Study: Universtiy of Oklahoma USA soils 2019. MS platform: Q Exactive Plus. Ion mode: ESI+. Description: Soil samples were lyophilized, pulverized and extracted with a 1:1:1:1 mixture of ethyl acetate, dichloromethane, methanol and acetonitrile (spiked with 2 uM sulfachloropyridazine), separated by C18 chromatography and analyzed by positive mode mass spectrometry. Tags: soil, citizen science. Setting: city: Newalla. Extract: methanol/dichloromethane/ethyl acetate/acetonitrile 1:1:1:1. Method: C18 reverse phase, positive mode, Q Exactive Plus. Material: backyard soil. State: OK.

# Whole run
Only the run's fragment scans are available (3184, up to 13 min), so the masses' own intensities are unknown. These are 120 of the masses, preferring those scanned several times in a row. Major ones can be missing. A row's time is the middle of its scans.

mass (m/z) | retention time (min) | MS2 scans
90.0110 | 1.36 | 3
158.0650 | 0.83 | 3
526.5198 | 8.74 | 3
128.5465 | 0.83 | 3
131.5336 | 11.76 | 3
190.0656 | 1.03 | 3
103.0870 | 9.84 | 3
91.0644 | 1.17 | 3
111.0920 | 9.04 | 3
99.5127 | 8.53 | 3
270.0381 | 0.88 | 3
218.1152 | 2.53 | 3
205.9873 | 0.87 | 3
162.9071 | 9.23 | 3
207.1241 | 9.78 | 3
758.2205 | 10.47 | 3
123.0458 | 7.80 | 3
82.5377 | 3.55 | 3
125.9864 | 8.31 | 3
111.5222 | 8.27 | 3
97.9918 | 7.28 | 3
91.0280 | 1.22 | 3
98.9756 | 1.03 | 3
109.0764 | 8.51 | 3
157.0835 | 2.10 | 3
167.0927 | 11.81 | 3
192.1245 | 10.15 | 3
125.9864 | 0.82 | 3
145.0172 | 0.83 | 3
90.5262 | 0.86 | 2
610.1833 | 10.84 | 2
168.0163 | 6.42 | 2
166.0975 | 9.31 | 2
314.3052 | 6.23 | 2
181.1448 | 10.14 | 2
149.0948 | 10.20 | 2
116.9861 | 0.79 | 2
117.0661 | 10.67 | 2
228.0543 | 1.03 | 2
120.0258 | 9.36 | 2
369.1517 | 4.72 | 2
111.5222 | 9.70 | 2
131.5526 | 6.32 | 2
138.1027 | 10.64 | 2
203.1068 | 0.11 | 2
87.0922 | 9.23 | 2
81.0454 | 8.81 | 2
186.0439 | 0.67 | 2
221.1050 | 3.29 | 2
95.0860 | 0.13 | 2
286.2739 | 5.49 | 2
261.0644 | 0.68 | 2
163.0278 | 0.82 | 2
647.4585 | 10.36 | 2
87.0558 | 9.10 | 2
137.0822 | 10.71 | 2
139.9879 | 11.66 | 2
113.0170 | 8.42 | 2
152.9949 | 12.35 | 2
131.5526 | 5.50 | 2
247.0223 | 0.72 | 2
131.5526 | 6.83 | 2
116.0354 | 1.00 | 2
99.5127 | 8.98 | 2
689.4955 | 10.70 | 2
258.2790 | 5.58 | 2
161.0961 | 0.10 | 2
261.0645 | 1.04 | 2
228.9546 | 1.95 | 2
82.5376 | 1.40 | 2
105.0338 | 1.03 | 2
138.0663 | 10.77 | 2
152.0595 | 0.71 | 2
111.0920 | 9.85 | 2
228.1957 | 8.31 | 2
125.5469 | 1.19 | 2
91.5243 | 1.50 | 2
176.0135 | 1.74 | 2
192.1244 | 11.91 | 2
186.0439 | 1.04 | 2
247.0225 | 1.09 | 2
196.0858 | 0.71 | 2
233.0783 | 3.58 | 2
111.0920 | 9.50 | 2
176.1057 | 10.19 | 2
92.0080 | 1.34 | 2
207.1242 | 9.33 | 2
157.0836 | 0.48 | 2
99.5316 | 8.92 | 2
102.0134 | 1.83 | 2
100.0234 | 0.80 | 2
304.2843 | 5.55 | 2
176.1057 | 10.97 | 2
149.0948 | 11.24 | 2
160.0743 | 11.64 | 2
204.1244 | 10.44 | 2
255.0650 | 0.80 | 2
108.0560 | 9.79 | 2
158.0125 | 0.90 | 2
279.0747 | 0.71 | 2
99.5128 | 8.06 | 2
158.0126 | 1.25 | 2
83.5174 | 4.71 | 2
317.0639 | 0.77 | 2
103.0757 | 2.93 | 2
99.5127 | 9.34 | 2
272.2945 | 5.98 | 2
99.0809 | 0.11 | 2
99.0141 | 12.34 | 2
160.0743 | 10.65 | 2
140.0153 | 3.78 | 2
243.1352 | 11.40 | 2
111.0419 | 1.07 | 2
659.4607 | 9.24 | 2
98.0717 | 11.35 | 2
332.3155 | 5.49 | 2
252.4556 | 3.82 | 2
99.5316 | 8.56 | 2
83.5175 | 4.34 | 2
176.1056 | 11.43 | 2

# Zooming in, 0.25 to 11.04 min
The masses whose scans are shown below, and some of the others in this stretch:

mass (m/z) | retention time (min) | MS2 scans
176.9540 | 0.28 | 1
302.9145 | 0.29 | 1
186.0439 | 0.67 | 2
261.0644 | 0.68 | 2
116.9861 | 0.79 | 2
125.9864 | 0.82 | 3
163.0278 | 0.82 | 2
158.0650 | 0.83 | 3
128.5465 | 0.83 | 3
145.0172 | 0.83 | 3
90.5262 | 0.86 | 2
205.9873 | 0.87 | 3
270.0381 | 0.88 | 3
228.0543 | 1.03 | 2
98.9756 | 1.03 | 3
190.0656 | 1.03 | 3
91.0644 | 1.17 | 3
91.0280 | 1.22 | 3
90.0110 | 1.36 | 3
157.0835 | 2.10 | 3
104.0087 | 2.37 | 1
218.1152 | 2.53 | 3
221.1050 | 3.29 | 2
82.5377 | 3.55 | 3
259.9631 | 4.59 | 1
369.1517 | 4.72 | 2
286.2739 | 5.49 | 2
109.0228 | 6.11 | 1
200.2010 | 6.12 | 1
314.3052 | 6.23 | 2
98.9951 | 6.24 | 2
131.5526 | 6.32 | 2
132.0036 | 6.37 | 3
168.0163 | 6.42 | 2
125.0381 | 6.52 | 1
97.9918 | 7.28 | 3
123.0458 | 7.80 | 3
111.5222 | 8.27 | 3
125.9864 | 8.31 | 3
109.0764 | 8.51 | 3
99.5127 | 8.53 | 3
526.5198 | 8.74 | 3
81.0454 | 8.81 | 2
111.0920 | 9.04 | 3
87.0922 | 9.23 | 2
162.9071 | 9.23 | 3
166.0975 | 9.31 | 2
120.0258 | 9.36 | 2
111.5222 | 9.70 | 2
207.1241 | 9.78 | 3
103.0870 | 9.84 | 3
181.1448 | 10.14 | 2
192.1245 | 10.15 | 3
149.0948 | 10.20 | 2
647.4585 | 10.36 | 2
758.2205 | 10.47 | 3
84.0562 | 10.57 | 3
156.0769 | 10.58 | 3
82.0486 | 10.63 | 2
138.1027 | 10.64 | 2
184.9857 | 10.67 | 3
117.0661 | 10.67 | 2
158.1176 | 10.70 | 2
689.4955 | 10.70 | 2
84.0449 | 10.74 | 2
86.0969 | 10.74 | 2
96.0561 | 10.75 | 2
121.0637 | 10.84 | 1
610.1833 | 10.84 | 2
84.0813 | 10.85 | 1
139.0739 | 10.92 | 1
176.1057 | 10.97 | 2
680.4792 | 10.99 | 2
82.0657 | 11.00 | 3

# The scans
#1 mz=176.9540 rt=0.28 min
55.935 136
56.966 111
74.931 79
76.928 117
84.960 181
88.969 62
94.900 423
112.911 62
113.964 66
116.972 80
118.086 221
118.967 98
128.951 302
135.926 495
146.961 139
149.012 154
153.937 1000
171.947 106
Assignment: Likely inorganic or metal-containing ion. (p = 0.80)

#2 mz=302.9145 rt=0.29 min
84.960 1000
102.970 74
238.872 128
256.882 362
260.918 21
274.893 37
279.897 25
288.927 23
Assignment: Likely inorganic or metal-containing ion. (p = 0.80)

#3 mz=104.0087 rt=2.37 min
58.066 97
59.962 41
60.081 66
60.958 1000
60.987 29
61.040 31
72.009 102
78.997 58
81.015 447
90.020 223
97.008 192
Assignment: No formula scored well. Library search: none.

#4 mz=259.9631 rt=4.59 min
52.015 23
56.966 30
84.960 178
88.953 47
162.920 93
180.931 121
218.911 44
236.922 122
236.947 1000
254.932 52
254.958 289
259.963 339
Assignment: Likely inorganic or metal-containing ion. (p = 0.80)

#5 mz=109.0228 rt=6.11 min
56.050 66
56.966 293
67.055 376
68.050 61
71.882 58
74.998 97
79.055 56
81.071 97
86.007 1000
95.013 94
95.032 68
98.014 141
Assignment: No formula scored well. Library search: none.

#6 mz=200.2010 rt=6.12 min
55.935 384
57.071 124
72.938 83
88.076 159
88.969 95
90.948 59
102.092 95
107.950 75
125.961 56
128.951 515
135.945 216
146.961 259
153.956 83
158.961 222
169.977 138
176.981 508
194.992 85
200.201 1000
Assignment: Ion formula C12H26NO+; adduct and structure open. Much of the strong signal is not assigned to this ion.

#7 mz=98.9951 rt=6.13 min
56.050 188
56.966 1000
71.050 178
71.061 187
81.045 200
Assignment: Likely inorganic or metal-containing ion. A better scan would help confirm this. (p = 0.78)

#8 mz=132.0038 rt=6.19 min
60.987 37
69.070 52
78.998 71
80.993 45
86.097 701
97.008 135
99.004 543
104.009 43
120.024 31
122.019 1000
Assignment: Likely magnesium adduct ion: MgC4H5O2Na+. (p = 0.94)

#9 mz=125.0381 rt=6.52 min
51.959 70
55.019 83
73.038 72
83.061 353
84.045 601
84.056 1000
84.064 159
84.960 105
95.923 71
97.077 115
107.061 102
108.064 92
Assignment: No formula scored well. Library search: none.

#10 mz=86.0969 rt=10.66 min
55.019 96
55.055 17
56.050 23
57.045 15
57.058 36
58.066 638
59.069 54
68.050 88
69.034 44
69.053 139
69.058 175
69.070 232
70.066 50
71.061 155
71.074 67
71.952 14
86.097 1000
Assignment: C5H12N+; most likely C5H11N as [M+H]+. No structure assigned. (p = 0.78).
Peaks:
  m/z 86.097 precursor
  m/z 70.066 C4H8N+
  m/z 69.070 C5H9+
  m/z 58.066 C3H8N+

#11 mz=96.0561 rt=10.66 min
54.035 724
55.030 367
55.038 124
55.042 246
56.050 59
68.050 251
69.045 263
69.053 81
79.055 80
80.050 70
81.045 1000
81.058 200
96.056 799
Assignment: Ion formula probably C4H6N3+. (p = 0.70).
Peaks:
  m/z 96.056 precursor
  m/z 69.045 C3H5N2+
  m/z 56.050 C3H6N+
  m/z 55.030 C2H3N2+
  m/z 54.035 C3H4N+
Candidates for C4H5N3 [M+H]+, with the chance of each:
  2-aminopyrimidine, Nc1ncccn1, p=0.14
  something else, p=0.86

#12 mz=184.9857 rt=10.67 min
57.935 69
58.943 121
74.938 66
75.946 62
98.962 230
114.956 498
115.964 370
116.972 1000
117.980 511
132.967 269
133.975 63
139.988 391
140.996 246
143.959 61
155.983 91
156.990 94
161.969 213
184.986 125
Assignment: Likely inorganic or metal-containing ion. (p = 0.80)

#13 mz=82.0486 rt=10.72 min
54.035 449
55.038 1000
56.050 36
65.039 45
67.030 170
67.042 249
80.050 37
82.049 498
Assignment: Losses from the precursor: HCN to 55.038. No formula scored well. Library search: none.

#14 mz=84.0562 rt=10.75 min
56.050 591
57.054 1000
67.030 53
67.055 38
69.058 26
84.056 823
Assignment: Small ions: 67.030 C3H3N2+, 56.050 C3H6N+. No formula scored well. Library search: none.

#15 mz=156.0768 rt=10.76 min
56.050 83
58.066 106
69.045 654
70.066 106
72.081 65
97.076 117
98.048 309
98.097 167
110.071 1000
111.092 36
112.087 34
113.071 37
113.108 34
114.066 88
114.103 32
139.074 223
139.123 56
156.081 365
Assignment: [M+H]+ of C6H9N3O2, probably histidine, NC(Cc1c[nH]cn1)C(=O)O. (p = 0.76).
Peaks:
  m/z 139.074 C6H9N3O+•
  m/z 114.066 C4H8N3O+
  m/z 110.071 C5H8N3+ histidine immonium
  m/z 97.076 C5H9N2+
  m/z 72.081 C4H10N+
  m/z 70.066 C4H8N+
  m/z 69.045 C3H5N2+
  m/z 58.066 C3H8N+
  m/z 56.050 C3H6N+
Candidates for C6H9N3O2 [M+H]+, with the chance of each:
  histidine, NC(Cc1c[nH]cn1)C(=O)O, p=0.76
  something else, p=0.24

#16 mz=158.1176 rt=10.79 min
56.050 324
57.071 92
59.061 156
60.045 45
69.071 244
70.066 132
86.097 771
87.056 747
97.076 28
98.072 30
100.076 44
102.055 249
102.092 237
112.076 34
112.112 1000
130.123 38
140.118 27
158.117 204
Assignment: C8H16NO2+; most likely C8H15NO2 as [M+H]+. No structure assigned. (p = 0.86).
Peaks:
  m/z 158.117 precursor
  m/z 112.112 C7H14N+
  m/z 102.092 C5H12NO+
  m/z 102.055 C4H8NO2+
  m/z 100.076 C5H10NO+
  m/z 86.097 C5H12N+
  m/z 70.066 C4H8N+
  m/z 69.071 C5H9+
  m/z 60.045 C2H6NO+
  m/z 57.071 C4H9+
  m/z 56.050 C3H6N+
Candidates for C8H15NO2 [M+H]+, with the chance of each:
  2-(ethenylamino)-4-methylpentanoic acid, C=CNC(CC(C)C)C(=O)O, p=0.13
  2-methyl-4-(2-methylpropyl)-1,3-oxazolidin-5-one, CC(C)CC1NC(C)OC1=O, p=0.04
  something else, p=0.83

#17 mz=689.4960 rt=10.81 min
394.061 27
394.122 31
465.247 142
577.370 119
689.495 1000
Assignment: Ion formula probably C43H70NaO3S+. A better scan would help confirm this.

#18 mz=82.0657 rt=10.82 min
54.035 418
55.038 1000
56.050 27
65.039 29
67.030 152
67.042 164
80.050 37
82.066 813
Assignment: C5H8N+; most likely C5H7N as [M+H]+. No structure assigned.

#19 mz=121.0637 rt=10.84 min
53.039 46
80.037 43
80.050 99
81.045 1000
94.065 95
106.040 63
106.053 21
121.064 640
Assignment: Small ions: 81.045 C4H5N2+, 80.050 C5H6N+. No formula scored well. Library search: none.

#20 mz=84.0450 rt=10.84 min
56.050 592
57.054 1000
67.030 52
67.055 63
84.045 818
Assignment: Losses from the precursor: CO to 56.050. Small ions: 56.050 C3H6N+. No formula scored well. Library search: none.

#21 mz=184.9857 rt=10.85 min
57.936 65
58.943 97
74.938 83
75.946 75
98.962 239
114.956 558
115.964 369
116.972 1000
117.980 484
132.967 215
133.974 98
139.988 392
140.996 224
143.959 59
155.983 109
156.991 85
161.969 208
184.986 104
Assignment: Likely inorganic or metal-containing ion. (p = 0.80)

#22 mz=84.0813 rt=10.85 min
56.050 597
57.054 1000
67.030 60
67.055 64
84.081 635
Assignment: C5H10N+; most likely C5H9N as [M+H]+. No structure assigned.

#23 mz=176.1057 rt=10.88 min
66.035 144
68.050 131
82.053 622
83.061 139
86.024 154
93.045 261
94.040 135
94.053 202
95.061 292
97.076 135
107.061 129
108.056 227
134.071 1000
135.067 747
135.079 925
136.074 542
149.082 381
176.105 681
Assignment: Small ions: 134.071 C7H8N3+, 107.061 C6H7N2+, 68.050 C4H6N+, 66.035 C4H4N+. No formula scored well. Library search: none.

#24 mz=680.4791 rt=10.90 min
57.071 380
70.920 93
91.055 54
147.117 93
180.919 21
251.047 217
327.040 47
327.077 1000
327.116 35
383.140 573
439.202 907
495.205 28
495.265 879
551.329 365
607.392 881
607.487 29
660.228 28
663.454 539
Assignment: [M+NH4]+ of C42H63O4P, probably Tris(2,4-di-tert-butylphenyl)phosphate, CC(C)(C)c1ccc(OP(=O)(Oc2ccc(C(C)(C)C)cc2C(C)(C)C)Oc2ccc(C(C)(C)C)cc2C(C)(C)C)c(C(C)(C)C)c1. (p = 0.71). Likely class: Organic phosphoric acids and derivatives.
Peaks:
  m/z 663.454 C42H64O4P+
  m/z 607.392 C38H56O4P+
  m/z 551.329 C34H48O4P+
  m/z 495.265 C30H40O4P+
  m/z 383.140 C22H24O4P+
  m/z 327.077 C18H16O4P+
  m/z 251.047 C12H12O4P+
  m/z 147.117 C11H15+
  m/z 91.055 C7H7+
  m/z 57.071 C4H9+ (*C(C)(C)C)
Candidates for C42H63O4P [M+NH4]+, with the chance of each:
  Tris(2,4-di-tert-butylphenyl)phosphate, CC(C)(C)c1ccc(OP(=O)(Oc2ccc(C(C)(C)C)cc2C(C)(C)C)Oc2ccc(C(C)(C)C)cc2C(C)(C)C)c(C(C)(C)C)c1, p=0.71
  something else, p=0.29

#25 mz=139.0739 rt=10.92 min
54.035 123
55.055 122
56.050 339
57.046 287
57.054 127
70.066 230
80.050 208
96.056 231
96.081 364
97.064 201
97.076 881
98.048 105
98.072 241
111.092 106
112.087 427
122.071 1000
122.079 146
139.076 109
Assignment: Losses from the precursor: C2H2O to 97.064. Small ions: 122.071 C6H8N3+, 97.076 C5H9N2+, 80.050 C5H6N+, 70.066 C4H8N+, 55.055 C4H7+. Commonly read as 70.066 (proline immonium), though other structures fit. No formula scored well. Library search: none.

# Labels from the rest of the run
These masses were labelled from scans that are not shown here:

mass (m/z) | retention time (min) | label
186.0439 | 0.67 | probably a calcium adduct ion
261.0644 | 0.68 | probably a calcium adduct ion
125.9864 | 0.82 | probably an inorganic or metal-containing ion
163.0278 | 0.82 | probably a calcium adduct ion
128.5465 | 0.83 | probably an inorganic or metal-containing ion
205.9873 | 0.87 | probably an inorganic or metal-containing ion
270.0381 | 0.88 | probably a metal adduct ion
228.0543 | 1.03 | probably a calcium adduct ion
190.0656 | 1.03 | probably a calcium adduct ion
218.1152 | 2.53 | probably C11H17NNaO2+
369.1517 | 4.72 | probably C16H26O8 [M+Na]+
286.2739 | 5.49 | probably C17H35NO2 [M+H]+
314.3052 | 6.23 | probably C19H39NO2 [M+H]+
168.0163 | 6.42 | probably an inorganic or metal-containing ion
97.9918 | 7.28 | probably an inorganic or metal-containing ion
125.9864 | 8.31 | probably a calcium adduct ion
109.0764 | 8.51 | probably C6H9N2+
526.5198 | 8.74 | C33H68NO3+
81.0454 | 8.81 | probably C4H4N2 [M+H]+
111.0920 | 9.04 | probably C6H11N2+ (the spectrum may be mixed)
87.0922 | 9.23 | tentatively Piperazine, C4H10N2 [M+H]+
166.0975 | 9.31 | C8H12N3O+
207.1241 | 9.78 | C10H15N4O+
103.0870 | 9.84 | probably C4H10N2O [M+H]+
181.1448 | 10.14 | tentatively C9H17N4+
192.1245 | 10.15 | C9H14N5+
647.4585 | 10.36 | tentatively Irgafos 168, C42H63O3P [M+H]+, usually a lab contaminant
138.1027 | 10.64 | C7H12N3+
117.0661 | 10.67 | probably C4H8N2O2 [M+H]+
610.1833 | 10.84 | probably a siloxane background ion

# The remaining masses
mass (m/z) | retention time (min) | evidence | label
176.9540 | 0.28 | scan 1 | probably an inorganic or metal-containing ion
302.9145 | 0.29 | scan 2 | probably an inorganic or metal-containing ion
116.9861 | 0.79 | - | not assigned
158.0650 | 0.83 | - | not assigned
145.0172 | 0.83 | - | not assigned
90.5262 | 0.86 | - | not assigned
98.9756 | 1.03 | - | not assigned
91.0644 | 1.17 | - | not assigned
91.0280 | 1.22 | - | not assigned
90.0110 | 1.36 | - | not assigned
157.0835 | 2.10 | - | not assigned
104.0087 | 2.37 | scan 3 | not assigned
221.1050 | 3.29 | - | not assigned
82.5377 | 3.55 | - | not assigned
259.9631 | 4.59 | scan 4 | probably an inorganic or metal-containing ion
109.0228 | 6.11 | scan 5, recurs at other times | not assigned (perhaps background, or a peak's tail)
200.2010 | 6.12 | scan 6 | probably C12H26NO+ (the spectrum may be mixed)
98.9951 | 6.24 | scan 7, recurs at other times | probably an inorganic or metal-containing ion (perhaps background, or a peak's tail)
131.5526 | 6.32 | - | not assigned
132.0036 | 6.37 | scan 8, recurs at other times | probably a magnesium adduct ion (perhaps background, or a peak's tail)
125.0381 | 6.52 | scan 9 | not assigned
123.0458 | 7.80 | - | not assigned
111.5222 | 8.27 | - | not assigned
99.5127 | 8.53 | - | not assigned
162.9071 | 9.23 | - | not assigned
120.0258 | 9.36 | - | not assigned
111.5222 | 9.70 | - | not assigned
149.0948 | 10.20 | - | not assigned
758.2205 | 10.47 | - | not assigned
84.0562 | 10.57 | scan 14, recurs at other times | not assigned (perhaps background, or a peak's tail)
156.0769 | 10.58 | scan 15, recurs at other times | likely histidine, C6H9N3O2 [M+H]+ (perhaps background, or a peak's tail)
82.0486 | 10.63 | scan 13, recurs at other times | not assigned (perhaps background, or a peak's tail)
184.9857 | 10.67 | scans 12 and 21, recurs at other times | probably an inorganic or metal-containing ion (perhaps background, or a peak's tail)
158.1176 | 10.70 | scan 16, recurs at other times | probably C8H15NO2 [M+H]+ (perhaps background, or a peak's tail)
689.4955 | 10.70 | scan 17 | tentatively C43H70NaO3S+
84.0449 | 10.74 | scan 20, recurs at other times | not assigned (perhaps background, or a peak's tail)
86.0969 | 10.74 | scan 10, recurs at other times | probably C5H11N [M+H]+ (perhaps background, or a peak's tail)
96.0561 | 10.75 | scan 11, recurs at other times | tentatively C4H6N3+ (perhaps background, or a peak's tail)
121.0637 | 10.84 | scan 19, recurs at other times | not assigned (perhaps background, or a peak's tail)
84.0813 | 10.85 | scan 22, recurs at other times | probably C5H9N [M+H]+ (perhaps background, or a peak's tail)
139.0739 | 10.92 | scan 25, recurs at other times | not assigned (perhaps background, or a peak's tail)
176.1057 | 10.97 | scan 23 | not assigned
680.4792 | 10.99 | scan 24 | likely Tris(2,4-di-tert-butylphenyl)phosphate, C42H63O4P [M+NH4]+, usually a lab contaminant
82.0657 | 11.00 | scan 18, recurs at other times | probably C5H7N [M+H]+ (perhaps background, or a peak's tail)